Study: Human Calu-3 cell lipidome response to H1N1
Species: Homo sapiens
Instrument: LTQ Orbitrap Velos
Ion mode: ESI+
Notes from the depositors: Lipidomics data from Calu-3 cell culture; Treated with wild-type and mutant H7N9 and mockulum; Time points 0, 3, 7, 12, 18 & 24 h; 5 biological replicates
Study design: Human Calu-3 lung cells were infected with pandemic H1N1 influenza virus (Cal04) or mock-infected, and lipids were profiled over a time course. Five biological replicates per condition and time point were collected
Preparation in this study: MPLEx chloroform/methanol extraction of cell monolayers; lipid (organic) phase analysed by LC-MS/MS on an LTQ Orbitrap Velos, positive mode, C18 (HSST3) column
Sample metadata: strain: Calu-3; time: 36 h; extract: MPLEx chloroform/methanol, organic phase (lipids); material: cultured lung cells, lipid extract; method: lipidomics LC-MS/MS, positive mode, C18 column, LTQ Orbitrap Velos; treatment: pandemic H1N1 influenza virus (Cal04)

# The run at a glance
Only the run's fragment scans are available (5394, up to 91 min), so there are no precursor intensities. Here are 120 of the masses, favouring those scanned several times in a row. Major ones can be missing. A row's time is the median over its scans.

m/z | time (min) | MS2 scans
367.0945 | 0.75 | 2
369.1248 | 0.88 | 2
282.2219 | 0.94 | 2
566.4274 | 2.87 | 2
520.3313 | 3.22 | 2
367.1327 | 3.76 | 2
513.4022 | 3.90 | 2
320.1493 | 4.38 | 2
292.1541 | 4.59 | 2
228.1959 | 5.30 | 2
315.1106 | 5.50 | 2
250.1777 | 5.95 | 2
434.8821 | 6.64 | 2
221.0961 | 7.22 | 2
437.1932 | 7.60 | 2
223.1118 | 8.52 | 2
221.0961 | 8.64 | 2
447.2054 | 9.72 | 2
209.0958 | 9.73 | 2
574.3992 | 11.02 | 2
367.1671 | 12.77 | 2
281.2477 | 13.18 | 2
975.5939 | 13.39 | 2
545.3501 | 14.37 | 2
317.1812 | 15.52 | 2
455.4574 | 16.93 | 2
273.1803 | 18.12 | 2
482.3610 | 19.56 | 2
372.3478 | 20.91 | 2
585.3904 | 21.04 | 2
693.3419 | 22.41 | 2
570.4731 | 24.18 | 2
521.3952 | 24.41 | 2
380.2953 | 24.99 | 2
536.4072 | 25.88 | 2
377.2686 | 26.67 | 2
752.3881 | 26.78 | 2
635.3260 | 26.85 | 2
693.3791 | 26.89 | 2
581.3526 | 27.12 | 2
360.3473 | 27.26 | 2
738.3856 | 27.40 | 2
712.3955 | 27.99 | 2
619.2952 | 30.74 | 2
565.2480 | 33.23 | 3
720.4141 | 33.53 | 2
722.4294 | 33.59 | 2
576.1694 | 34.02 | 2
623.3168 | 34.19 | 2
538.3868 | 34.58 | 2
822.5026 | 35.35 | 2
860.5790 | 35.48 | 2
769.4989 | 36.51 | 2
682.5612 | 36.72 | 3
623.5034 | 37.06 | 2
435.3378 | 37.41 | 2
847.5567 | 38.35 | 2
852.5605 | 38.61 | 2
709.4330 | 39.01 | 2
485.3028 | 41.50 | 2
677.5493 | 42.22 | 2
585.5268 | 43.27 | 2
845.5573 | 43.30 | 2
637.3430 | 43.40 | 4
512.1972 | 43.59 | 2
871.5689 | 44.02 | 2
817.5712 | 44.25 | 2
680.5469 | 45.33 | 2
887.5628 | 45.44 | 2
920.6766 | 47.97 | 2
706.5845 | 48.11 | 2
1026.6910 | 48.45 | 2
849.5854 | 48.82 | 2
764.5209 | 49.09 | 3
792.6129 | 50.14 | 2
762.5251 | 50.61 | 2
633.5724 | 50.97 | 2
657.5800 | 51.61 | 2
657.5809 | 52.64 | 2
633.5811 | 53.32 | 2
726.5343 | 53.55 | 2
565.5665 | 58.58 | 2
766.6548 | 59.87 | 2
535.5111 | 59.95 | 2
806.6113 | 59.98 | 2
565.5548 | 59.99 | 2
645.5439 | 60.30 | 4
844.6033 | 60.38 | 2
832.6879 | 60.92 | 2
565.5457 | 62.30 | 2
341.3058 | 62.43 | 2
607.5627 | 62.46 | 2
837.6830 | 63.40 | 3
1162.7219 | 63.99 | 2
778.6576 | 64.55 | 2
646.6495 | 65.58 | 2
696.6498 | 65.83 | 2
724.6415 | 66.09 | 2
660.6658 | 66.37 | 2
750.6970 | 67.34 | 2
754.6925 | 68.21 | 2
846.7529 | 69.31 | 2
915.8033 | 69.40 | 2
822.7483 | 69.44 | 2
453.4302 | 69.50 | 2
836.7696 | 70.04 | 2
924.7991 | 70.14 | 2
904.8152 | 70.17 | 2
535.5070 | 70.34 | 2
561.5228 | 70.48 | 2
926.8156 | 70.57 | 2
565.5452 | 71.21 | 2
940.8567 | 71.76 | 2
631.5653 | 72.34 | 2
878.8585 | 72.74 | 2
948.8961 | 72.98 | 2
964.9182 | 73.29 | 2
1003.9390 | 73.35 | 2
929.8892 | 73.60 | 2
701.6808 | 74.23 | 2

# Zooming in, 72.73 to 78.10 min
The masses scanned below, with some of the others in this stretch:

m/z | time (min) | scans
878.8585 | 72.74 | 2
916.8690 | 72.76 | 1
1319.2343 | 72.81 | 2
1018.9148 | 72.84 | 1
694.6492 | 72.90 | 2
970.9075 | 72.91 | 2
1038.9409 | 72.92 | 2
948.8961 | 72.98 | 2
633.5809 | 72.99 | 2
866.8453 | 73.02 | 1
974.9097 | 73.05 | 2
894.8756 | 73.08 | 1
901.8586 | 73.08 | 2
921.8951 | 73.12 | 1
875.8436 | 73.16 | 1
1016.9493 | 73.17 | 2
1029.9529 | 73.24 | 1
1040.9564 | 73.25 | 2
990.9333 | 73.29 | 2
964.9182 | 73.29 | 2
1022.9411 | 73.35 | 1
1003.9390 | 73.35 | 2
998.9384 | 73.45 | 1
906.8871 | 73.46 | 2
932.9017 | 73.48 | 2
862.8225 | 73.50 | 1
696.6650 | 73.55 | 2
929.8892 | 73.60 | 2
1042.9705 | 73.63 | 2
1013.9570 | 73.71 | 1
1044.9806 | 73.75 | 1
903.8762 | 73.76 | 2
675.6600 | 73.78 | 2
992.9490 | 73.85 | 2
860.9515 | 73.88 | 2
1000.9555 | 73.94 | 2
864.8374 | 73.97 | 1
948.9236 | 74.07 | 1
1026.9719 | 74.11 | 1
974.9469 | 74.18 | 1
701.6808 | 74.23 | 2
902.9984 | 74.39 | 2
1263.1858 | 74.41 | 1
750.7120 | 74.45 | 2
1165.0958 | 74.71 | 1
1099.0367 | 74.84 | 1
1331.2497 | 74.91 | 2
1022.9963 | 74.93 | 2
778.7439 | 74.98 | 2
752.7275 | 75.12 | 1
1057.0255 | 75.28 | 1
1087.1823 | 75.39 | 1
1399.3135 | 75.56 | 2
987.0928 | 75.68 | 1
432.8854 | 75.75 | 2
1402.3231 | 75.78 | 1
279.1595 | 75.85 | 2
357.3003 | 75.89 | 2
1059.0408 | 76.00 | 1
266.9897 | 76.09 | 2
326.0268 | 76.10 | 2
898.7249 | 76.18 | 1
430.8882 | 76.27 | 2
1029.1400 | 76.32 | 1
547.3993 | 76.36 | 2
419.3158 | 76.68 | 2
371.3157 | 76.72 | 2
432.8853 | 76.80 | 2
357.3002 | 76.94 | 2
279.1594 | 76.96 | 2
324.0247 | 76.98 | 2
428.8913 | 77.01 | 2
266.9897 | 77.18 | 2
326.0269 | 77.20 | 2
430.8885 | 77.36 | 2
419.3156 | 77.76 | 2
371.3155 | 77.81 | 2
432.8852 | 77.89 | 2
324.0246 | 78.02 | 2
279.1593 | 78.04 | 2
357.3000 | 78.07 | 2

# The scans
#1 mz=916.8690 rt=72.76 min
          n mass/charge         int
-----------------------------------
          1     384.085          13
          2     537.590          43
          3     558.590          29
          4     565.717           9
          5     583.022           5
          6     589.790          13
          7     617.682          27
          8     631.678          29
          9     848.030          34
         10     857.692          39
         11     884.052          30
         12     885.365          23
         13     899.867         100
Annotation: Tentative composition C59H114NO5+.

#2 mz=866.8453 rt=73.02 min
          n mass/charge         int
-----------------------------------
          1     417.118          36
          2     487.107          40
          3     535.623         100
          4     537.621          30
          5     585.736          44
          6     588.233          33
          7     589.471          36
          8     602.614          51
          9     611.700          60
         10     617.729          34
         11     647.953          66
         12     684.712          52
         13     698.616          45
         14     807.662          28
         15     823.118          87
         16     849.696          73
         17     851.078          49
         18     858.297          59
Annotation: Tentative composition C55H110NO5+. What was isolated is the M+2 isotope of that ion.

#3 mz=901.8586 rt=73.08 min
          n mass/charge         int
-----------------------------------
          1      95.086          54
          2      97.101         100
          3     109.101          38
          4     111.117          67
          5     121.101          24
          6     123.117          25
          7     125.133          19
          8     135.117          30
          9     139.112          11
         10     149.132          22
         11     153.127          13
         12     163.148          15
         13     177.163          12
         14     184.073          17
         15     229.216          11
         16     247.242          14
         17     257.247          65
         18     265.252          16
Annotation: Tentative composition C59H113O5+.
Annotated peaks: 95.086 C7H11+; 97.101 C7H13+; 109.101 C8H13+; 111.117 C8H15+; 121.101 C9H13+; 123.117 C9H15+; 125.133 C9H17+; 135.117 C10H15+; 139.112 C9H15O+; 149.132 C11H17+; 153.127 C10H17O+; 163.148 C12H19+; 177.163 C13H21+; 229.216 C14H29O2+; 247.242 C18H31+; 257.247 C16H33O2+; 265.252 C18H33O+

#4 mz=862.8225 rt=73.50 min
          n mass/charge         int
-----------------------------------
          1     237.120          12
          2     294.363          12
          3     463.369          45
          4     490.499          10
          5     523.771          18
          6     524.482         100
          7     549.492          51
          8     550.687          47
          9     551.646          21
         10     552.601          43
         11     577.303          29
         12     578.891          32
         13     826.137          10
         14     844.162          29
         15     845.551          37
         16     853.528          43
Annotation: Tentative composition C55H108NO5+.

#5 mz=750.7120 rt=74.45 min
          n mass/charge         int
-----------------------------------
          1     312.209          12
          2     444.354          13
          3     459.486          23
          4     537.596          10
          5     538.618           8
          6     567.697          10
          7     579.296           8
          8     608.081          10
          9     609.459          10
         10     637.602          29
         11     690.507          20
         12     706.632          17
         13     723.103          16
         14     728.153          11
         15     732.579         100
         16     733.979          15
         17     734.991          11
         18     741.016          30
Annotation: Tentative composition C51H92NO2+.

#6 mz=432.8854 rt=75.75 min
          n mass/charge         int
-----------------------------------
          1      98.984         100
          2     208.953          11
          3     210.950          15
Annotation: Likely inorganic or metal-containing ion.

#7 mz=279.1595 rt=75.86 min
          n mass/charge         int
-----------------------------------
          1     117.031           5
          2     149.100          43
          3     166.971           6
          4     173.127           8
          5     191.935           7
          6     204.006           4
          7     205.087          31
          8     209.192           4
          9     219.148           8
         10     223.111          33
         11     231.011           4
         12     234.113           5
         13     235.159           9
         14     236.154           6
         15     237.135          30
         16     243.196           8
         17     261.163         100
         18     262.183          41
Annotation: The ion is C16H23O4+. A better scan would help confirm this.

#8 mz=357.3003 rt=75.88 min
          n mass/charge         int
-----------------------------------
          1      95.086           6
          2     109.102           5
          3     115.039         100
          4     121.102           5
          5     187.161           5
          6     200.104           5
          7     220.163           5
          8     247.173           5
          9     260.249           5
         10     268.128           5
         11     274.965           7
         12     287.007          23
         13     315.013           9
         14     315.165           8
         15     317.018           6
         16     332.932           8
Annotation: Likely formula C21H40O4 ([M+H]+, ion C21H41O4+). Class: Fatty Acyls.
Candidates for C21H40O4 [M+H]+, with the chance of each: 5-hexadecoxy-5-oxopentanoic acid, CCCCCCCCCCCCCCCCOC(=O)CCCC(=O)O 6%; bis(2-ethylhexyl) pentanedioate, CCCCC(CC)COC(=O)CCCC(=O)OCC(CC)CCCC 6%; other 88%
Annotated peaks: 95.086 C7H11+; 109.102 C8H13+; 115.039 C5H7O3+; 121.102 C9H13+

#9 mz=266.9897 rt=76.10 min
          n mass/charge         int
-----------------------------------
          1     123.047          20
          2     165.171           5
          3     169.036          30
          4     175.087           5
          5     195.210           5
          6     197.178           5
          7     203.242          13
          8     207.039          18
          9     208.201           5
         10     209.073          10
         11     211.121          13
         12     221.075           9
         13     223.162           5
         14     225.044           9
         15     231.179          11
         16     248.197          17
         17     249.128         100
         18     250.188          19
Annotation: Likely inorganic or metal-containing ion. A better scan would help confirm this.

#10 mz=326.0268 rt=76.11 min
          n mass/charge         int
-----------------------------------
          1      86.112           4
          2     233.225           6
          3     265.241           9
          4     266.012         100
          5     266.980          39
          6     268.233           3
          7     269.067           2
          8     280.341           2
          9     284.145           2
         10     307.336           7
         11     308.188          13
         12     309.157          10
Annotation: Likely inorganic or metal-containing ion. A better scan would help confirm this.

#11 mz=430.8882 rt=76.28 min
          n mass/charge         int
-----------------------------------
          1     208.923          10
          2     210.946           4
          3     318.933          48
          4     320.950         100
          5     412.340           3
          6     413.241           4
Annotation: Likely inorganic or metal-containing ion.

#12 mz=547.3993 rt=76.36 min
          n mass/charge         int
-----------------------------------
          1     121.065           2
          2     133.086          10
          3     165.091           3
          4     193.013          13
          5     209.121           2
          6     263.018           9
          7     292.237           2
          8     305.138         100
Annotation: Likely formula C33H54O6 ([M+H]+, ion C33H55O6+). Class: Benzene and substituted derivatives.
Candidates for C33H54O6 [M+H]+, with the chance of each: Tris(2-ethylhexyl)trimellitate, CCCCC(CC)COC(=O)c1ccc(C(=O)OCC(CC)CCCC)c(C(=O)OCC(CC)CCCC)c1 25%; trioctyl benzene-1,2,4-tricarboxylate, CCCCCCCCOC(=O)c1ccc(C(=O)OCCCCCCCC)c(C(=O)OCCCCCCCC)c1 19%; tris(6-methylheptyl) benzene-1,2,4-tricarboxylate, CC(C)CCCCCOC(=O)c1ccc(C(=O)OCCCCCC(C)C)c(C(=O)OCCCCCC(C)C)c1 5%; other 51%
Annotated peaks: 193.013 C9H5O5+; 305.138 C17H21O5+

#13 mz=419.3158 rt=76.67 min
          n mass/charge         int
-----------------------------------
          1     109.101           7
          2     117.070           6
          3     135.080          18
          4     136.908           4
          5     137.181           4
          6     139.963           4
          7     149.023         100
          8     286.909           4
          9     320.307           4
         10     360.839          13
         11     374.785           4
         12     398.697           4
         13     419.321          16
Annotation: Likely formula C26H42O4 ([M+H]+, ion C26H43O4+). Class: Benzene and substituted derivatives.
Annotated peaks: 109.101 C8H13+; 117.070 C9H9+; 135.080 C9H11O+; 149.023 C8H5O3+

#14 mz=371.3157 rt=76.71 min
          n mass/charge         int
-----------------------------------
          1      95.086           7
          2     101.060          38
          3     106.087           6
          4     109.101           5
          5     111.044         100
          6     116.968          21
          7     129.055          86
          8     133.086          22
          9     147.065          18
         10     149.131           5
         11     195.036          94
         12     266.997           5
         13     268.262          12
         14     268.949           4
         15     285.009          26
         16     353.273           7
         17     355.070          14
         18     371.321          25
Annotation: Tentatively Di(2-ethylhexyl) adipate, CCCCC(CC)COC(=O)CCCCC(=O)OCC(CC)CCCC or a related isomer (C22H42O4, [M+H]+). Class: Fatty Acyls.
Candidates for C22H42O4 [M+H]+, with the chance of each: Di(2-ethylhexyl) adipate, CCCCC(CC)COC(=O)CCCCC(=O)OCC(CC)CCCC 38%; Dioctyl adipate, CCCCCCCCOC(=O)CCCCC(=O)OCCCCCCCC 5%; other 57%
Annotated peaks: 95.086 C7H11+; 101.060 C5H9O2+; 109.101 C8H13+; 111.044 C6H7O2+; 129.055 C6H9O3+; 147.065 C6H11O4+

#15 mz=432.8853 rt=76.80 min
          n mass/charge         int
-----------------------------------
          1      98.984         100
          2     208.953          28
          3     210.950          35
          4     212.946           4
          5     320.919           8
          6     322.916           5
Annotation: Likely inorganic or metal-containing ion.

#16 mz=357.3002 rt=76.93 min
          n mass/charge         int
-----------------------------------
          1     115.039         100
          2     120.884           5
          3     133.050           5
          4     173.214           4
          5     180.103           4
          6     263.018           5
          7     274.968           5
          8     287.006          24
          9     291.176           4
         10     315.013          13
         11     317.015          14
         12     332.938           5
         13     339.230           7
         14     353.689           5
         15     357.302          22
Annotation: Likely formula C21H40O4 ([M+H]+, ion C21H41O4+). Class: Fatty Acyls.
Candidates for C21H40O4 [M+H]+, with the chance of each: 5-hexadecoxy-5-oxopentanoic acid, CCCCCCCCCCCCCCCCOC(=O)CCCC(=O)O 13%; bis(2-ethylhexyl) pentanedioate, CCCCC(CC)COC(=O)CCCC(=O)OCC(CC)CCCC 7%; other 80%
Annotated peaks: 115.039 C5H7O3+; 133.050 C5H9O4+; 357.302 C21H41O4+ (precursor)

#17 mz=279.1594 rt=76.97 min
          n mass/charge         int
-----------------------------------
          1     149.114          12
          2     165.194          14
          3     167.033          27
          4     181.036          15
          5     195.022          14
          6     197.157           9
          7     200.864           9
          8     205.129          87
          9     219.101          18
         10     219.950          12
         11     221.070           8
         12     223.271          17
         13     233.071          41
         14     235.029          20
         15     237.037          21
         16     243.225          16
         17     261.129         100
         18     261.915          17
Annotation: The ion is C16H23O4+. A better scan would help confirm this.

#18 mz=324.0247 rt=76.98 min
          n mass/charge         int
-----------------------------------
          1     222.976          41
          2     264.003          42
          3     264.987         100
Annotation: Precursor loses C2H4O2 to 264.003. Candidate ion formulas, none certain: C11H12NNaO7P+ 0.10. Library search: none.

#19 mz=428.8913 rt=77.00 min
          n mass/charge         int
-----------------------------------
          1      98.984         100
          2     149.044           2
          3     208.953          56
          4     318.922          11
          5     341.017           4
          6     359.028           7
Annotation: Likely Tris(1,3-dichloro-2-propyl) phosphate, O=P(OC(CCl)CCl)(OC(CCl)CCl)OC(CCl)CCl or a close isomer (C9H15Cl6O4P, [M+H]+). Class: Organic phosphoric acids and derivatives.
Candidates for C9H15Cl6O4P [M+H]+, with the chance of each: Tris(1,3-dichloro-2-propyl) phosphate, O=P(OC(CCl)CCl)(OC(CCl)CCl)OC(CCl)CCl 40%; other 60%
Annotated peaks: 208.953 C3H8Cl2O4P+

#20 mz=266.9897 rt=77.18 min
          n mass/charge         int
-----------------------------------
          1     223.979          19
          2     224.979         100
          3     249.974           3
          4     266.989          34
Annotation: Likely inorganic or metal-containing ion.

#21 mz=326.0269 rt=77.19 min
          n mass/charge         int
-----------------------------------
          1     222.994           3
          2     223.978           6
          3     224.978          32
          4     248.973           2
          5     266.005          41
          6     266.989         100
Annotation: Likely inorganic or metal-containing ion. A better scan would help confirm this.

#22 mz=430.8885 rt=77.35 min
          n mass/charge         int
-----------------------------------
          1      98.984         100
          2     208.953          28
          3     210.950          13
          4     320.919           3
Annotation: Likely inorganic or metal-containing ion.

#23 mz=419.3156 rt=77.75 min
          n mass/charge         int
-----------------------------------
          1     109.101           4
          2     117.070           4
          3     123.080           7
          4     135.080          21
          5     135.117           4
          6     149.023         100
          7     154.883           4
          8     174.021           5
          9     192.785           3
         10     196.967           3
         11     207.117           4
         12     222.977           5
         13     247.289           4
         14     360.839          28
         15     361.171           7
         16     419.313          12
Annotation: Likely formula C26H42O4 ([M+H]+, ion C26H43O4+).
Annotated peaks: 109.101 C8H13+; 117.070 C9H9+; 123.080 C8H11O+; 135.080 C9H11O+; 149.023 C8H5O3+; 419.313 C26H43O4+ (precursor)

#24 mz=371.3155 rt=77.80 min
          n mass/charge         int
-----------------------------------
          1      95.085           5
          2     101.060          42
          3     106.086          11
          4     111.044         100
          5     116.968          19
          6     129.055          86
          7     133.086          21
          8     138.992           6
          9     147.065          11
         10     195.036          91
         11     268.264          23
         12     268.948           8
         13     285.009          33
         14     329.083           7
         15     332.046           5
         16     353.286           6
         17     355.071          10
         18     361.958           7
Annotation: Tentatively Di(2-ethylhexyl) adipate, CCCCC(CC)COC(=O)CCCCC(=O)OCC(CC)CCCC (C22H42O4, [M+H]+). Class: Fatty Acyls.
Candidates for C22H42O4 [M+H]+, with the chance of each: Di(2-ethylhexyl) adipate, CCCCC(CC)COC(=O)CCCCC(=O)OCC(CC)CCCC 65%; Dioctyl adipate, CCCCCCCCOC(=O)CCCCC(=O)OCCCCCCCC 8%; 6-hexadecoxy-6-oxohexanoic acid, CCCCCCCCCCCCCCCCOC(=O)CCCCC(=O)O 3%; other 24%
Annotated peaks: 95.085 C7H11+; 101.060 C5H9O2+; 111.044 C6H7O2+; 129.055 C6H9O3+; 147.065 C6H11O4+

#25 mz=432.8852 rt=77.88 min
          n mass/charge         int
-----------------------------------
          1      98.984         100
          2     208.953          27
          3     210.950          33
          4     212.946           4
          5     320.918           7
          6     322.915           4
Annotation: Likely inorganic or metal-containing ion.

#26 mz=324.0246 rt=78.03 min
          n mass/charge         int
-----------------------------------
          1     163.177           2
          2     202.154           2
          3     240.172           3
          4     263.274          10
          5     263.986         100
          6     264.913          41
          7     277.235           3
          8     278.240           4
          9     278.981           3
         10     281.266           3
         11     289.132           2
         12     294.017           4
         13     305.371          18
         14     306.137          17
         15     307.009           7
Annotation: Likely inorganic or metal-containing ion. A better scan would help confirm this.

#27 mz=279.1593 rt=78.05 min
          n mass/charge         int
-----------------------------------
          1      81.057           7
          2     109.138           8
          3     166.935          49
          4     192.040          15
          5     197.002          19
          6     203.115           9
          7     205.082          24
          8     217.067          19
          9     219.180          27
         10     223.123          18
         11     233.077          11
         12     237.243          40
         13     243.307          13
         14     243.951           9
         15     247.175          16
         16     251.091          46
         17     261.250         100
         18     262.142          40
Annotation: The ion is C16H23O4+. A better scan would help confirm this. Much of the strong signal is not assigned to this ion.

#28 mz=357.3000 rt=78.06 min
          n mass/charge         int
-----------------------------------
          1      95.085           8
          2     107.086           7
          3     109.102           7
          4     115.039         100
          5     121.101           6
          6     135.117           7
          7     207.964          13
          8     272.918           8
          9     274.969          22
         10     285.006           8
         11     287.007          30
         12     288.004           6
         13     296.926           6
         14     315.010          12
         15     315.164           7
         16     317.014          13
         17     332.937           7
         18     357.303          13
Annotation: Likely formula C21H40O4 ([M+H]+, ion C21H41O4+). Class: Fatty Acyls.
Candidates for C21H40O4 [M+H]+, with the chance of each: 5-hexadecoxy-5-oxopentanoic acid, CCCCCCCCCCCCCCCCOC(=O)CCCC(=O)O 13%; bis(2-ethylhexyl) pentanedioate, CCCCC(CC)COC(=O)CCCC(=O)OCC(CC)CCCC 7%; other 80%
Annotated peaks: 95.085 C7H11+; 107.086 C8H11+; 109.102 C8H13+; 115.039 C5H7O3+; 121.101 C9H13+; 135.117 C10H15+; 357.303 C21H41O4+ (precursor)

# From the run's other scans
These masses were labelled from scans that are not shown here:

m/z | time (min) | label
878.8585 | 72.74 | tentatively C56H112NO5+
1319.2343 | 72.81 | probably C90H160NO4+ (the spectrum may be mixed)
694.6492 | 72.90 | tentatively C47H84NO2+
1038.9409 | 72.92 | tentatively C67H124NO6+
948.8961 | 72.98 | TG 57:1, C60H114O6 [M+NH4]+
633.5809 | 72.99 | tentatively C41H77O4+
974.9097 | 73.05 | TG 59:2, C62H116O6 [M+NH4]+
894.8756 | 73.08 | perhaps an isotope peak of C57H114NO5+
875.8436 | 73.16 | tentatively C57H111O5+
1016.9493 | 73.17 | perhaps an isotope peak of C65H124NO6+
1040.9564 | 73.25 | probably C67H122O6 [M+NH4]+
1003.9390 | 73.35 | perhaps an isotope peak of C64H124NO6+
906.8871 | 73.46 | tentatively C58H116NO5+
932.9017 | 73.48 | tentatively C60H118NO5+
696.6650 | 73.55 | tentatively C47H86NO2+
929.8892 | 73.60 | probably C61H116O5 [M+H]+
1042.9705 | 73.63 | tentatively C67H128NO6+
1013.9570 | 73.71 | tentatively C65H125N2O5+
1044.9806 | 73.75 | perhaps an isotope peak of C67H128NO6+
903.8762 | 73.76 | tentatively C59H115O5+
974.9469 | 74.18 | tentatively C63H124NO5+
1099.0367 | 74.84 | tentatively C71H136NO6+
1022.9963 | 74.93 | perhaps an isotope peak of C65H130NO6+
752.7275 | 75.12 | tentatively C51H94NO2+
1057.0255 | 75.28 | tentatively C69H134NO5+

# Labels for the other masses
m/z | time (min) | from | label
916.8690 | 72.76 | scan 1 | tentatively C59H114NO5+
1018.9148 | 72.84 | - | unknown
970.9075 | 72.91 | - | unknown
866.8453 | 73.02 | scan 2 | perhaps an isotope peak of C55H110NO5+
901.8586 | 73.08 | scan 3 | tentatively C59H113O5+
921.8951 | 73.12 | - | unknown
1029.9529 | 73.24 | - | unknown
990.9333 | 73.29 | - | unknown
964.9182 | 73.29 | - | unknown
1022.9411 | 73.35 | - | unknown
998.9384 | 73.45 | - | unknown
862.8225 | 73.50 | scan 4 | tentatively C55H108NO5+
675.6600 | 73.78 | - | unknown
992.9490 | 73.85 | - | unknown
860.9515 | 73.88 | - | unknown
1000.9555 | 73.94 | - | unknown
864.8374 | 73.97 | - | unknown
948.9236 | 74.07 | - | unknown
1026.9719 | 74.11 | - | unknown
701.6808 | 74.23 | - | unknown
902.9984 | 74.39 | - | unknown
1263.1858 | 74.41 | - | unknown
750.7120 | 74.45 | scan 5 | tentatively C51H92NO2+
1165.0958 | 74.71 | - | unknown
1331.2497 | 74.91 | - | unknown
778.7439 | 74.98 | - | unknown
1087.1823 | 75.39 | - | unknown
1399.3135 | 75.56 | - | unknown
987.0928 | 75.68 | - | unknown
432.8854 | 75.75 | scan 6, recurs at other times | probably an inorganic or metal-containing ion (perhaps background, or a peak's tail)
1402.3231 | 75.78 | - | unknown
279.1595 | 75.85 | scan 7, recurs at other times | probably C16H23O4+ (perhaps background, or a peak's tail)
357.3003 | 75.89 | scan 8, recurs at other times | probably C21H40O4 [M+H]+ (perhaps background, or a peak's tail)
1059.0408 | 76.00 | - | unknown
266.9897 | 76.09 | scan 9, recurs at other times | probably an inorganic or metal-containing ion (perhaps background, or a peak's tail)
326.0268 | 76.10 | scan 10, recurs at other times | probably an inorganic or metal-containing ion (perhaps background, or a peak's tail)
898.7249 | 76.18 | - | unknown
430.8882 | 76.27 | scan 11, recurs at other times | probably an inorganic or metal-containing ion (perhaps background, or a peak's tail)
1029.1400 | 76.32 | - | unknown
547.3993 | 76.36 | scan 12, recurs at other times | probably C33H54O6 [M+H]+ (perhaps background, or a peak's tail)
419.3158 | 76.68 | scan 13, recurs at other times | probably C26H42O4 [M+H]+ (perhaps background, or a peak's tail)
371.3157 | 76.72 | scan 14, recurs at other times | tentatively Di(2-ethylhexyl) adipate or an isomer, C22H42O4 [M+H]+, usually a lab contaminant (perhaps background, or a peak's tail)
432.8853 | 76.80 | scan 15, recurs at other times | probably an inorganic or metal-containing ion (perhaps background, or a peak's tail)
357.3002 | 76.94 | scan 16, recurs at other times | probably C21H40O4 [M+H]+ (perhaps background, or a peak's tail)
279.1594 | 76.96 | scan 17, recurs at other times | probably C16H23O4+ (perhaps background, or a peak's tail)
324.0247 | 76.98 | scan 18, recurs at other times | unknown (perhaps background, or a peak's tail)
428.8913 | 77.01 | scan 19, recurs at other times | likely Tris(1,3-dichloro-2-propyl) phosphate or an isomer, C9H15Cl6O4P [M+H]+, usually a lab contaminant (perhaps background, or a peak's tail)
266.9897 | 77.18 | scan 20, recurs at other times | probably an inorganic or metal-containing ion (perhaps background, or a peak's tail)
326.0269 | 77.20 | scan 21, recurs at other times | probably an inorganic or metal-containing ion (perhaps background, or a peak's tail)
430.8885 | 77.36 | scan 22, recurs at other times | probably an inorganic or metal-containing ion (perhaps background, or a peak's tail)
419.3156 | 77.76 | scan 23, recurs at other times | probably C26H42O4 [M+H]+ (perhaps background, or a peak's tail)
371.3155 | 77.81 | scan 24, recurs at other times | tentatively Di(2-ethylhexyl) adipate, C22H42O4 [M+H]+, usually a lab contaminant (perhaps background, or a peak's tail)
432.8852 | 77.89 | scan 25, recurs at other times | probably an inorganic or metal-containing ion (perhaps background, or a peak's tail)
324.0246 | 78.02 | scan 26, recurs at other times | probably an inorganic or metal-containing ion (perhaps background, or a peak's tail)
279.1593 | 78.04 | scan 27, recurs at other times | probably C16H23O4+ (the spectrum may be mixed) (perhaps background, or a peak's tail)
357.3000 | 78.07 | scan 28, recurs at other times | probably C21H40O4 [M+H]+ (perhaps background, or a peak's tail)